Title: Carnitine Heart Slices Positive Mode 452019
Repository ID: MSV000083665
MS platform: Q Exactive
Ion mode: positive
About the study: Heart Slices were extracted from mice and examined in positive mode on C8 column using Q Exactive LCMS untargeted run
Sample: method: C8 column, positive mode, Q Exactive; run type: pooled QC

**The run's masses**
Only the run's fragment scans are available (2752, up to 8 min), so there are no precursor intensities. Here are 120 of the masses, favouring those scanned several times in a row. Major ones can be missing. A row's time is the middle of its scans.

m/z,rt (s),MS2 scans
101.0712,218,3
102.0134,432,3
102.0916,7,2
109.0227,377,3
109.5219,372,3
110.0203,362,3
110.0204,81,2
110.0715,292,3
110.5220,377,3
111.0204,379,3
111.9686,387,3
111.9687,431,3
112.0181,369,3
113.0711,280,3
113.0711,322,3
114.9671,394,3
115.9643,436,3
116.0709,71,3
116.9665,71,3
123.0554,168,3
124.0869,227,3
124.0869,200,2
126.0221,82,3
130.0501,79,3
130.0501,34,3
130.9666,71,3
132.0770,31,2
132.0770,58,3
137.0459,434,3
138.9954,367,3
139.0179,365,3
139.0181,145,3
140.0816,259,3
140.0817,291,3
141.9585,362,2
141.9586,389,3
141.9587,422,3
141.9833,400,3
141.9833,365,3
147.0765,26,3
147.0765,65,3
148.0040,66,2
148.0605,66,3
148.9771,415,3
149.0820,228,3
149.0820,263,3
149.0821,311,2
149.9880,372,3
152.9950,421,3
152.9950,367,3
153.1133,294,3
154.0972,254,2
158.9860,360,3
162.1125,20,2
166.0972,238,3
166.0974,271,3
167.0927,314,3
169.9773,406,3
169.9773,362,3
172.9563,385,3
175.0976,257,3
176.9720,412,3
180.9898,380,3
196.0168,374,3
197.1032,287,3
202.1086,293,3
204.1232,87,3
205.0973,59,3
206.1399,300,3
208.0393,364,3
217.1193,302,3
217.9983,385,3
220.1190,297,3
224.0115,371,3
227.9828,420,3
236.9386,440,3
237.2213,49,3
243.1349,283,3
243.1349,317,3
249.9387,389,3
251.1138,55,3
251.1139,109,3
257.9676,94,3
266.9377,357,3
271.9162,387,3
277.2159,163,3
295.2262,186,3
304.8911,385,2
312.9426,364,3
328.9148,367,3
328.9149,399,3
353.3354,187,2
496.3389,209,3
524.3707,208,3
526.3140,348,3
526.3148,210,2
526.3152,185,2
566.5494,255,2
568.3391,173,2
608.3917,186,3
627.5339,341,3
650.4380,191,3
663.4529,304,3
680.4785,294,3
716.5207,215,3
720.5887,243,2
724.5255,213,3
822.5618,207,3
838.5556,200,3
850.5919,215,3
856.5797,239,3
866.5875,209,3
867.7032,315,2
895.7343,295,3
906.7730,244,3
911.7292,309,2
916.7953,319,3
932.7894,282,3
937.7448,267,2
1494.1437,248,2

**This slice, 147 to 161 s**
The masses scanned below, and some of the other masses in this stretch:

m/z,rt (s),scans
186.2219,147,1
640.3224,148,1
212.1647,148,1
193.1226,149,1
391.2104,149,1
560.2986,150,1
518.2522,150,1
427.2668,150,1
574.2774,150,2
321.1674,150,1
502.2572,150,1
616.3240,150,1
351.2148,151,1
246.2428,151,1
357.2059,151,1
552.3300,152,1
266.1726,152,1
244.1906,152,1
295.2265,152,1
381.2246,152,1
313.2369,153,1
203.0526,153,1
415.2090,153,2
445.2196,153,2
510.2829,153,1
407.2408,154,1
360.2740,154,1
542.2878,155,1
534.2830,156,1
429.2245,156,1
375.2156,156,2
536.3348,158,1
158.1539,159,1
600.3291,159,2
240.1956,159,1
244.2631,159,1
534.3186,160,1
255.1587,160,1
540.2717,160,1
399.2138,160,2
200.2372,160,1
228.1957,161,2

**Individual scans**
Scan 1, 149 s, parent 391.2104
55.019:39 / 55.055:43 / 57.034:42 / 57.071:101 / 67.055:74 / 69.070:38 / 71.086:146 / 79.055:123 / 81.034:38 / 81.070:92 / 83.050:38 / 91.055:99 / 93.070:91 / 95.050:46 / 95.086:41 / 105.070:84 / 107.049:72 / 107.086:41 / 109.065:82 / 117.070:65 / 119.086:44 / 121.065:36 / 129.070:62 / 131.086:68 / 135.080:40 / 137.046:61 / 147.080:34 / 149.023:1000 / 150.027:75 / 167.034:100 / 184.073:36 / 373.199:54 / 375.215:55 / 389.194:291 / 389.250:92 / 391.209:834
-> Fragments with one fitting formula: 131.086 C10H11+, 129.070 C10H9+, 117.070 C9H9+, 109.065 C7H9O+, 107.049 C7H7O+, 105.070 C8H9+, 93.070 C7H9+, 91.055 C7H7+, 81.070 C6H9+, 79.055 C6H7+, 71.086 C5H11+, 67.055 C5H7+, 57.071 C4H9+. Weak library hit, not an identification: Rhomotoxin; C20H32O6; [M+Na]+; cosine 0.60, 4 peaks. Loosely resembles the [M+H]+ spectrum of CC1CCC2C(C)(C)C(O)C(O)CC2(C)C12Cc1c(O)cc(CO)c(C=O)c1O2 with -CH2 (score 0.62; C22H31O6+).

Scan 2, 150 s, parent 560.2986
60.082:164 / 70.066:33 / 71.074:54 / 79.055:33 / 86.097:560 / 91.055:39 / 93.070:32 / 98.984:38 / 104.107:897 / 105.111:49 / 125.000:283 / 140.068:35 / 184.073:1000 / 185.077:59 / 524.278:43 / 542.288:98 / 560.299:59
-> Candidate ion formulas, none certain: C27H47NO9P+, score 0.84; C32H43NNaO6+, score 0.15. The first would be C27H46NO9P as [M+H]+. If C27H47NO9P+: peaks explained: 542.288 C27H45NO8P+, 524.278 C27H43NO7P+, 184.073 C5H15NO4P+, 125.000 C2H6O4P+, 104.107 C5H14NO+, 86.097 C5H12N+, 60.082 C3H10N+.

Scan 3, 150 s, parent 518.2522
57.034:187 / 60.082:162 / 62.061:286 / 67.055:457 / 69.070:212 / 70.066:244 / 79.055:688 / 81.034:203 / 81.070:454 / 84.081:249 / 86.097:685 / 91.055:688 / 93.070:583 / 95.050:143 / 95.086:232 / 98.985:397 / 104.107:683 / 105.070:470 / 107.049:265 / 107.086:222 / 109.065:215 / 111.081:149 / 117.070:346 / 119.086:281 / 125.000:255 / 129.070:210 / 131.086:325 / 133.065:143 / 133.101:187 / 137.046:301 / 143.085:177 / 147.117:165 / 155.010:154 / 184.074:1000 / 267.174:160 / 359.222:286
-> Fragments with one fitting formula: 147.117 C11H15+, 143.085 C11H11+, 133.101 C10H13+, 131.086 C10H11+, 129.070 C10H9+, 119.086 C9H11+, 117.070 C9H9+, 111.081 C7H11O+, 109.065 C7H9O+, 107.086 C8H11+, 107.049 C7H7O+, 105.070 C8H9+, 104.107 C5H14NO+, 95.086 C7H11+, 95.050 C6H7O+, 93.070 C7H9+, 91.055 C7H7+, 86.097 C5H12N+, 84.081 C5H10N+, 81.070 C6H9+, 81.034 C5H5O+, 79.055 C6H7+, 70.066 C4H8N+, 69.070 C5H9+, 67.055 C5H7+, 62.061 C2H8NO+, 60.082 C3H10N+, 57.034 C3H5O+. Candidate ion formulas, none certain: C24H41NO9P+, score 0.23.

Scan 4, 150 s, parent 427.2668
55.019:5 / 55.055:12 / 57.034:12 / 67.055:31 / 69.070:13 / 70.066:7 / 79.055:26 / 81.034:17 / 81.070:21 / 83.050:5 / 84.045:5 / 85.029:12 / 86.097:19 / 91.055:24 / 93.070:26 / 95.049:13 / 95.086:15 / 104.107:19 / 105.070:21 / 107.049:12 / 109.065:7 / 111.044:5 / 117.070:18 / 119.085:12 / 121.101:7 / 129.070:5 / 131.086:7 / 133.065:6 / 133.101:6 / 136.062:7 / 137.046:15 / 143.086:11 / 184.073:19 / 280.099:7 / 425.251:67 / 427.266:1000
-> Fragments with one fitting formula: 143.086 C11H11+, 136.062 C5H6N5+, 133.101 C10H13+, 131.086 C10H11+, 129.070 C10H9+, 121.101 C9H13+, 119.085 C9H11+, 117.070 C9H9+, 107.049 C7H7O+, 105.070 C8H9+, 104.107 C5H14NO+, 95.086 C7H11+, 95.049 C6H7O+, 93.070 C7H9+, 91.055 C7H7+, 86.097 C5H12N+, 85.029 C4H5O2+, 84.045 C4H6NO+, 83.050 C5H7O+, 81.070 C6H9+, 81.034 C5H5O+, 79.055 C6H7+, 70.066 C4H8N+, 69.070 C5H9+, 67.055 C5H7+, 57.034 C3H5O+, 55.055 C4H7+, 55.019 C3H3O+.

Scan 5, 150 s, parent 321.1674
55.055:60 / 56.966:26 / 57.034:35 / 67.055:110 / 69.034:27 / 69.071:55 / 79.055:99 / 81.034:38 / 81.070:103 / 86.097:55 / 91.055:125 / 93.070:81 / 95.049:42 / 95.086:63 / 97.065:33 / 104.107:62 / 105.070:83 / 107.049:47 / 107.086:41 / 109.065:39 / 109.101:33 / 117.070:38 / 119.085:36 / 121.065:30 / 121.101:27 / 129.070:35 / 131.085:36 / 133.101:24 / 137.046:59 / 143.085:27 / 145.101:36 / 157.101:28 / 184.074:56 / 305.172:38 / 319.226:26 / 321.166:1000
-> Fragments with one fitting formula: 145.101 C11H13+, 143.085 C11H11+, 133.101 C10H13+, 131.085 C10H11+, 129.070 C10H9+, 121.101 C9H13+, 119.085 C9H11+, 117.070 C9H9+, 109.101 C8H13+, 109.065 C7H9O+, 107.086 C8H11+, 107.049 C7H7O+, 105.070 C8H9+, 104.107 C5H14NO+, 97.065 C6H9O+, 95.086 C7H11+, 95.049 C6H7O+, 93.070 C7H9+, 91.055 C7H7+, 86.097 C5H12N+, 81.070 C6H9+, 81.034 C5H5O+, 79.055 C6H7+, 69.071 C5H9+, 69.034 C4H5O+, 67.055 C5H7+, 57.034 C3H5O+, 55.055 C4H7+.

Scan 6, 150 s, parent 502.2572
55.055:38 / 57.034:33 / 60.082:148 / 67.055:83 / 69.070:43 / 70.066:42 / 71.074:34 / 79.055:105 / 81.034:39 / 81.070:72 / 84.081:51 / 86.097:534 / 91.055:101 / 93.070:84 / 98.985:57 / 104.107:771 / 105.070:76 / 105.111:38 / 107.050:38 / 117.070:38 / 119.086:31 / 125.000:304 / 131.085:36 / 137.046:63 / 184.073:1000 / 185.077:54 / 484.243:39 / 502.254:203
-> C24H41NO8P+; most likely C24H40NO8P as [M+H]+. No structure assigned. Estimated probability 0.72. Likely class: Glycerophospholipids.
Assigned peaks:
502.254 C24H41NO8P+ (precursor)
184.073 C5H15NO4P+
125.000 C2H6O4P+
105.070 C8H9+
104.107 C5H14NO+
98.985 H4O4P+
93.070 C7H9+
91.055 C7H7+
86.097 C5H12N+
84.081 C5H10N+
81.070 C6H9+
79.055 C6H7+
70.066 C4H8N+
69.070 C5H9+
67.055 C5H7+
60.082 C3H10N+

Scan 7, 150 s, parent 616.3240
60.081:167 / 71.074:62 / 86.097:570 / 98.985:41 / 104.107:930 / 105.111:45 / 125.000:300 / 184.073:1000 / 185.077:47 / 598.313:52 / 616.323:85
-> Tentatively the lipid LPC 22:6;O3 (C30H50NO10P, [M+H]+). Estimated probability 0.67.
Assigned peaks:
616.323 C30H51NO10P+ (precursor)
598.313 C30H49NO9P+ loss of H2O
184.073 C5H15NO4P+
125.000 C2H6O4P+
104.107 C5H14NO+
98.985 H4O4P+
86.097 C5H12N+
60.081 C3H10N+

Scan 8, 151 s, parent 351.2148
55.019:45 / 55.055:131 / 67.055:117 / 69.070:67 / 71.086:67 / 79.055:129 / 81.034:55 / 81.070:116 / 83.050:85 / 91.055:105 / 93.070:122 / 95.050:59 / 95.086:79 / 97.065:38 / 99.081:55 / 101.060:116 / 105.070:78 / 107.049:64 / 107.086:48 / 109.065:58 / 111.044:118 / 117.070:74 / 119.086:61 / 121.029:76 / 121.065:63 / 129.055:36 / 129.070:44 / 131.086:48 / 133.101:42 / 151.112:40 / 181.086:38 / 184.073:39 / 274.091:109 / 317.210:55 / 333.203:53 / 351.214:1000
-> Fragments with one fitting formula: 133.101 C10H13+, 131.086 C10H11+, 129.070 C10H9+, 129.055 C6H9O3+, 121.065 C8H9O+, 119.086 C9H11+, 117.070 C9H9+, 111.044 C6H7O2+, 109.065 C7H9O+, 107.086 C8H11+, 107.049 C7H7O+, 105.070 C8H9+, 101.060 C5H9O2+, 99.081 C6H11O+, 97.065 C6H9O+, 95.086 C7H11+, 95.050 C6H7O+, 93.070 C7H9+, 91.055 C7H7+, 83.050 C5H7O+, 81.070 C6H9+, 81.034 C5H5O+, 79.055 C6H7+, 71.086 C5H11+, 69.070 C5H9+, 67.055 C5H7+, 55.055 C4H7+, 55.019 C3H3O+.

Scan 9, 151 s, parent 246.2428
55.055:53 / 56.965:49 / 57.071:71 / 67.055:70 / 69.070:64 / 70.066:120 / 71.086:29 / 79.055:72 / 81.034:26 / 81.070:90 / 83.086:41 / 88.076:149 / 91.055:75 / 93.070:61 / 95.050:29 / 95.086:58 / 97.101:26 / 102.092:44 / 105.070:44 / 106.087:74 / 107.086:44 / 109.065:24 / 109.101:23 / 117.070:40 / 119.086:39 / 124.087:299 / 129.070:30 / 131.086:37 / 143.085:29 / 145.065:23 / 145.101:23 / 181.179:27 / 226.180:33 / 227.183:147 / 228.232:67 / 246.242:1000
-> The ion is C14H32NO2+. Estimated probability 0.99.
Assigned peaks:
246.242 C14H32NO2+ (precursor)
228.232 C14H30NO+ loss of H2O
109.101 C8H13+
107.086 C8H11+
97.101 C7H13+
95.086 C7H11+
93.070 C7H9+
83.086 C6H11+
81.070 C6H9+
79.055 C6H7+
71.086 C5H11+
69.070 C5H9+
67.055 C5H7+
57.071 C4H9+
55.055 C4H7+

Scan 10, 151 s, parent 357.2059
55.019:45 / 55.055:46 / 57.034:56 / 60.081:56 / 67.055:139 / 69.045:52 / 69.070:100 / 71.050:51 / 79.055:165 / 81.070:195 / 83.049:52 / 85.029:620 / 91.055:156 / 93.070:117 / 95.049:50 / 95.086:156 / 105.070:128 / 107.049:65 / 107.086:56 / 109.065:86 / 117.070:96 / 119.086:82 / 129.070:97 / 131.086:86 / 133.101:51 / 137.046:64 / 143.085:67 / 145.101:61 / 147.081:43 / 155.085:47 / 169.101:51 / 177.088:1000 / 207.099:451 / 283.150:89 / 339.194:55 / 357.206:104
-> The ion is C22H29O4+. Another ion of the same compound would help confirm this. Estimated probability 0.97.
Assigned peaks:
357.206 C22H29O4+ (precursor)
169.101 C13H13+
155.085 C12H11+
147.081 C10H11O+
145.101 C11H13+
143.085 C11H11+
133.101 C10H13+
131.086 C10H11+
129.070 C10H9+
119.086 C9H11+
117.070 C9H9+
109.065 C7H9O+
107.086 C8H11+
107.049 C7H7O+
105.070 C8H9+
95.086 C7H11+
95.049 C6H7O+
93.070 C7H9+
91.055 C7H7+
85.029 C4H5O2+
83.049 C5H7O+
81.070 C6H9+
79.055 C6H7+
71.050 C4H7O+
69.070 C5H9+
67.055 C5H7+
57.034 C3H5O+
55.055 C4H7+
55.019 C3H3O+

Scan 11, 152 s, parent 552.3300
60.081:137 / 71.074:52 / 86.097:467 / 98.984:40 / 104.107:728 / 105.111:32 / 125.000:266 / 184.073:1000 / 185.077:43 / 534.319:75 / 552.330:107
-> Tentatively the lipid LPC 18:2;O2 (C26H50NO9P, [M+H]+). Estimated probability 0.90.
Assigned peaks:
552.330 C26H51NO9P+ (precursor)
534.319 C26H49NO8P+ loss of H2O
184.073 C5H15NO4P+
125.000 C2H6O4P+
104.107 C5H14NO+
98.984 H4O4P+
86.097 C5H12N+
60.081 C3H10N+

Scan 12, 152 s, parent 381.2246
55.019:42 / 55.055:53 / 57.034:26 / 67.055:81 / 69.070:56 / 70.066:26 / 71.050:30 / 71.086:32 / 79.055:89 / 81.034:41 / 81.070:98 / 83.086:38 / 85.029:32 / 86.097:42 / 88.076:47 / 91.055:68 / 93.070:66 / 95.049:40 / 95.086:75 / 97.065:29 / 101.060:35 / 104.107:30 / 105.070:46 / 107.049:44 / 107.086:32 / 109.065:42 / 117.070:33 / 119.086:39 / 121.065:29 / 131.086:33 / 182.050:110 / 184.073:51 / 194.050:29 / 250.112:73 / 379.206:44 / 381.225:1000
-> Fragments with one fitting formula: 131.086 C10H11+, 121.065 C8H9O+, 119.086 C9H11+, 117.070 C9H9+, 107.086 C8H11+, 107.049 C7H7O+, 105.070 C8H9+, 104.107 C5H14NO+, 101.060 C5H9O2+, 97.065 C6H9O+, 95.086 C7H11+, 95.049 C6H7O+, 93.070 C7H9+, 91.055 C7H7+, 88.076 C4H10NO+, 86.097 C5H12N+, 85.029 C4H5O2+, 83.086 C6H11+, 81.070 C6H9+, 81.034 C5H5O+, 79.055 C6H7+, 71.086 C5H11+, 71.050 C4H7O+, 70.066 C4H8N+, 69.070 C5H9+, 67.055 C5H7+, 57.034 C3H5O+, 55.055 C4H7+, 55.019 C3H3O+.

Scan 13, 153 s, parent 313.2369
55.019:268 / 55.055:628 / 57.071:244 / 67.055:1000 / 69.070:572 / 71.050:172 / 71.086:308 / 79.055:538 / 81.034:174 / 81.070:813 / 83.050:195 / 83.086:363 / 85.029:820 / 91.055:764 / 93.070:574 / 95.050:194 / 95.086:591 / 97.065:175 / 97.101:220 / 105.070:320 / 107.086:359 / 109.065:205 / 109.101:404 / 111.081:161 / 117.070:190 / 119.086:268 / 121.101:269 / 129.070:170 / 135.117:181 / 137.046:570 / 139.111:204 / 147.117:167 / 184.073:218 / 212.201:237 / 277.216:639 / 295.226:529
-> Precursor loses 2 H2O to 277.216. Fragments with one fitting formula: 135.117 C10H15+, 121.101 C9H13+, 111.081 C7H11O+, 109.101 C8H13+, 109.065 C7H9O+, 107.086 C8H11+, 105.070 C8H9+, 97.101 C7H13+, 97.065 C6H9O+, 95.086 C7H11+, 95.050 C6H7O+, 93.070 C7H9+, 91.055 C7H7+, 85.029 C4H5O2+, 83.086 C6H11+, 83.050 C5H7O+, 81.070 C6H9+, 81.034 C5H5O+, 79.055 C6H7+, 71.086 C5H11+, 71.050 C4H7O+, 69.070 C5H9+, 67.055 C5H7+, 57.071 C4H9+, 55.055 C4H7+, 55.019 C3H3O+.

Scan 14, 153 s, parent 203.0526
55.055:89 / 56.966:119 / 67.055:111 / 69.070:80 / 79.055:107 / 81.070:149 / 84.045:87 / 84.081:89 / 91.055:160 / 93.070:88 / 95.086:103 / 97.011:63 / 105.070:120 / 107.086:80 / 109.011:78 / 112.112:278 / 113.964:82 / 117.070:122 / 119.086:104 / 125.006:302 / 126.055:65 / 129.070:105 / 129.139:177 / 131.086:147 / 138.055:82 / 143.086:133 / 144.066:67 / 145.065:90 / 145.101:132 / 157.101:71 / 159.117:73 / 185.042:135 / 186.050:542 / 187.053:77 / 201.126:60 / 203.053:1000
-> Precursor loses H2O to 185.042, C6H6 to 125.006. Fragments with one fitting formula: 143.086 C11H11+, 131.086 C10H11+, 129.070 C10H9+, 117.070 C9H9+, 105.070 C8H9+, 91.055 C7H7+, 84.045 C4H6NO+, 79.055 C6H7+.

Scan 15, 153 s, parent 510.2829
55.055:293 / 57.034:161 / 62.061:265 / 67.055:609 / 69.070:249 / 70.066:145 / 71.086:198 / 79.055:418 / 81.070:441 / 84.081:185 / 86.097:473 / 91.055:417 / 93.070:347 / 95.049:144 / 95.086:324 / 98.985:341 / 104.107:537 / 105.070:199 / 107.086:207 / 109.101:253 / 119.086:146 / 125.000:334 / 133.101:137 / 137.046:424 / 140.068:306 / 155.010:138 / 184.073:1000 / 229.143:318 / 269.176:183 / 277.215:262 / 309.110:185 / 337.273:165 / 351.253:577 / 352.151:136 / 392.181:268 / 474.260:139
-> Fragments with one fitting formula: 133.101 C10H13+, 119.086 C9H11+, 109.101 C8H13+, 107.086 C8H11+, 105.070 C8H9+, 104.107 C5H14NO+, 95.086 C7H11+, 95.049 C6H7O+, 93.070 C7H9+, 91.055 C7H7+, 86.097 C5H12N+, 84.081 C5H10N+, 81.070 C6H9+, 79.055 C6H7+, 71.086 C5H11+, 70.066 C4H8N+, 69.070 C5H9+, 67.055 C5H7+, 62.061 C2H8NO+, 57.034 C3H5O+, 55.055 C4H7+. Candidate ion formulas, none certain: C28H41NNaO6+, score 0.19.

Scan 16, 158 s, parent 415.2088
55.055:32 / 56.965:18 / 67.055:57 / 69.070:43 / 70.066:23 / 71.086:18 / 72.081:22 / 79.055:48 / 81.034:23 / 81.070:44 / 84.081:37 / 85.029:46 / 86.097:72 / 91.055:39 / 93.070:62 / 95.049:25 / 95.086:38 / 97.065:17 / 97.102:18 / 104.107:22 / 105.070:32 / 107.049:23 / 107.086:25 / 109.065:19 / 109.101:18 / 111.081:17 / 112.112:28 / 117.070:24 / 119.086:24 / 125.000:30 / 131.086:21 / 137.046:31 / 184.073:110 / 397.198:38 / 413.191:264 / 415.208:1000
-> Fragments with one fitting formula: 137.046 C5H5N4O+, 131.086 C10H11+, 119.086 C9H11+, 117.070 C9H9+, 112.112 C7H14N+, 111.081 C7H11O+, 109.101 C8H13+, 109.065 C7H9O+, 107.086 C8H11+, 107.049 C7H7O+, 105.070 C8H9+, 104.107 C5H14NO+, 97.102 C7H13+, 97.065 C6H9O+, 95.086 C7H11+, 95.049 C6H7O+, 93.070 C7H9+, 91.055 C7H7+, 86.097 C5H12N+, 85.029 C4H5O2+, 84.081 C5H10N+, 81.070 C6H9+, 81.034 C5H5O+, 79.055 C6H7+, 72.081 C4H10N+, 71.086 C5H11+, 70.066 C4H8N+, 69.070 C5H9+, 67.055 C5H7+, 55.055 C4H7+. Candidate ion formulas, none certain: C19H31N2O8+, score 0.19.

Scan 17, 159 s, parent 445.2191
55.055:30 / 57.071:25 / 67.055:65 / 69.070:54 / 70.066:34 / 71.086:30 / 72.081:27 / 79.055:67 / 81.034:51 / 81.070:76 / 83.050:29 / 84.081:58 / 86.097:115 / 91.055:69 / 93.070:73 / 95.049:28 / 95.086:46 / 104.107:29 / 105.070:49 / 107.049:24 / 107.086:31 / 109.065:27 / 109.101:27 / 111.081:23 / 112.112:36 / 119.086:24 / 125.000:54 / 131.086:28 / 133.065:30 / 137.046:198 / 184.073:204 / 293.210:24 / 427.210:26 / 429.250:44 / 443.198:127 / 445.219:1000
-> Precursor loses H2O to 427.210. Fragments with one fitting formula: 131.086 C10H11+, 119.086 C9H11+, 112.112 C7H14N+, 109.101 C8H13+, 107.086 C8H11+, 105.070 C8H9+, 104.107 C5H14NO+, 95.086 C7H11+, 95.049 C6H7O+, 93.070 C7H9+, 91.055 C7H7+, 86.097 C5H12N+, 84.081 C5H10N+, 83.050 C5H7O+, 81.070 C6H9+, 81.034 C5H5O+, 79.055 C6H7+, 72.081 C4H10N+, 71.086 C5H11+, 70.066 C4H8N+, 69.070 C5H9+, 67.055 C5H7+, 57.071 C4H9+, 55.055 C4H7+.

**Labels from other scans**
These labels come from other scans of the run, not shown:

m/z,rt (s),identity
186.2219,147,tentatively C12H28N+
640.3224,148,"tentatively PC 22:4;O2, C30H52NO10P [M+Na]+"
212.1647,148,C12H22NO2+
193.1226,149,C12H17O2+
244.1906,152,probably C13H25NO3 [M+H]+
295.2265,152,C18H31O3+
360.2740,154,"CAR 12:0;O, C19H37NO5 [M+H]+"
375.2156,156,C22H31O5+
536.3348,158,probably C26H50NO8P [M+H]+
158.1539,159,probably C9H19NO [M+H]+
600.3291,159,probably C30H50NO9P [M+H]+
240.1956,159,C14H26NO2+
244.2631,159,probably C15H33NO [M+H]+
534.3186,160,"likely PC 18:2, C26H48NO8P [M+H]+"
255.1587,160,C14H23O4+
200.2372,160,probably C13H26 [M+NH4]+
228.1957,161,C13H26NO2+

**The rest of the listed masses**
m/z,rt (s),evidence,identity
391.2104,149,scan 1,not assigned
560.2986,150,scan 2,not assigned
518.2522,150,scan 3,not assigned
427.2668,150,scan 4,not assigned
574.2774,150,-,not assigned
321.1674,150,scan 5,not assigned
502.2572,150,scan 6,probably C24H40NO8P [M+H]+
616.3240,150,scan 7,"tentatively LPC 22:6;O3, C30H50NO10P [M+H]+"
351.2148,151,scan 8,not assigned
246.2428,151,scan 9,C14H32NO2+
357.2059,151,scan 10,probably C22H29O4+
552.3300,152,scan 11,"tentatively LPC 18:2;O2, C26H50NO9P [M+H]+"
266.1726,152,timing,probably [M+Na]+ of the molecule that gives 244.1906 (C13H25NO3)
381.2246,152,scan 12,not assigned
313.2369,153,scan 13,not assigned
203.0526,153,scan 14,not assigned
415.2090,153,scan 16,not assigned
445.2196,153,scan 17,not assigned
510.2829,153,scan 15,not assigned
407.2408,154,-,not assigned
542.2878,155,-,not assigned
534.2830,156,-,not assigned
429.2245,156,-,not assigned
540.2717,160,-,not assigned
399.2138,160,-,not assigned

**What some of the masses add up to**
- At 152 s, 2 masses probably come from one molecule, C13H25NO3: 244.1906 [M+H]+ and 266.1726 [M+Na]+.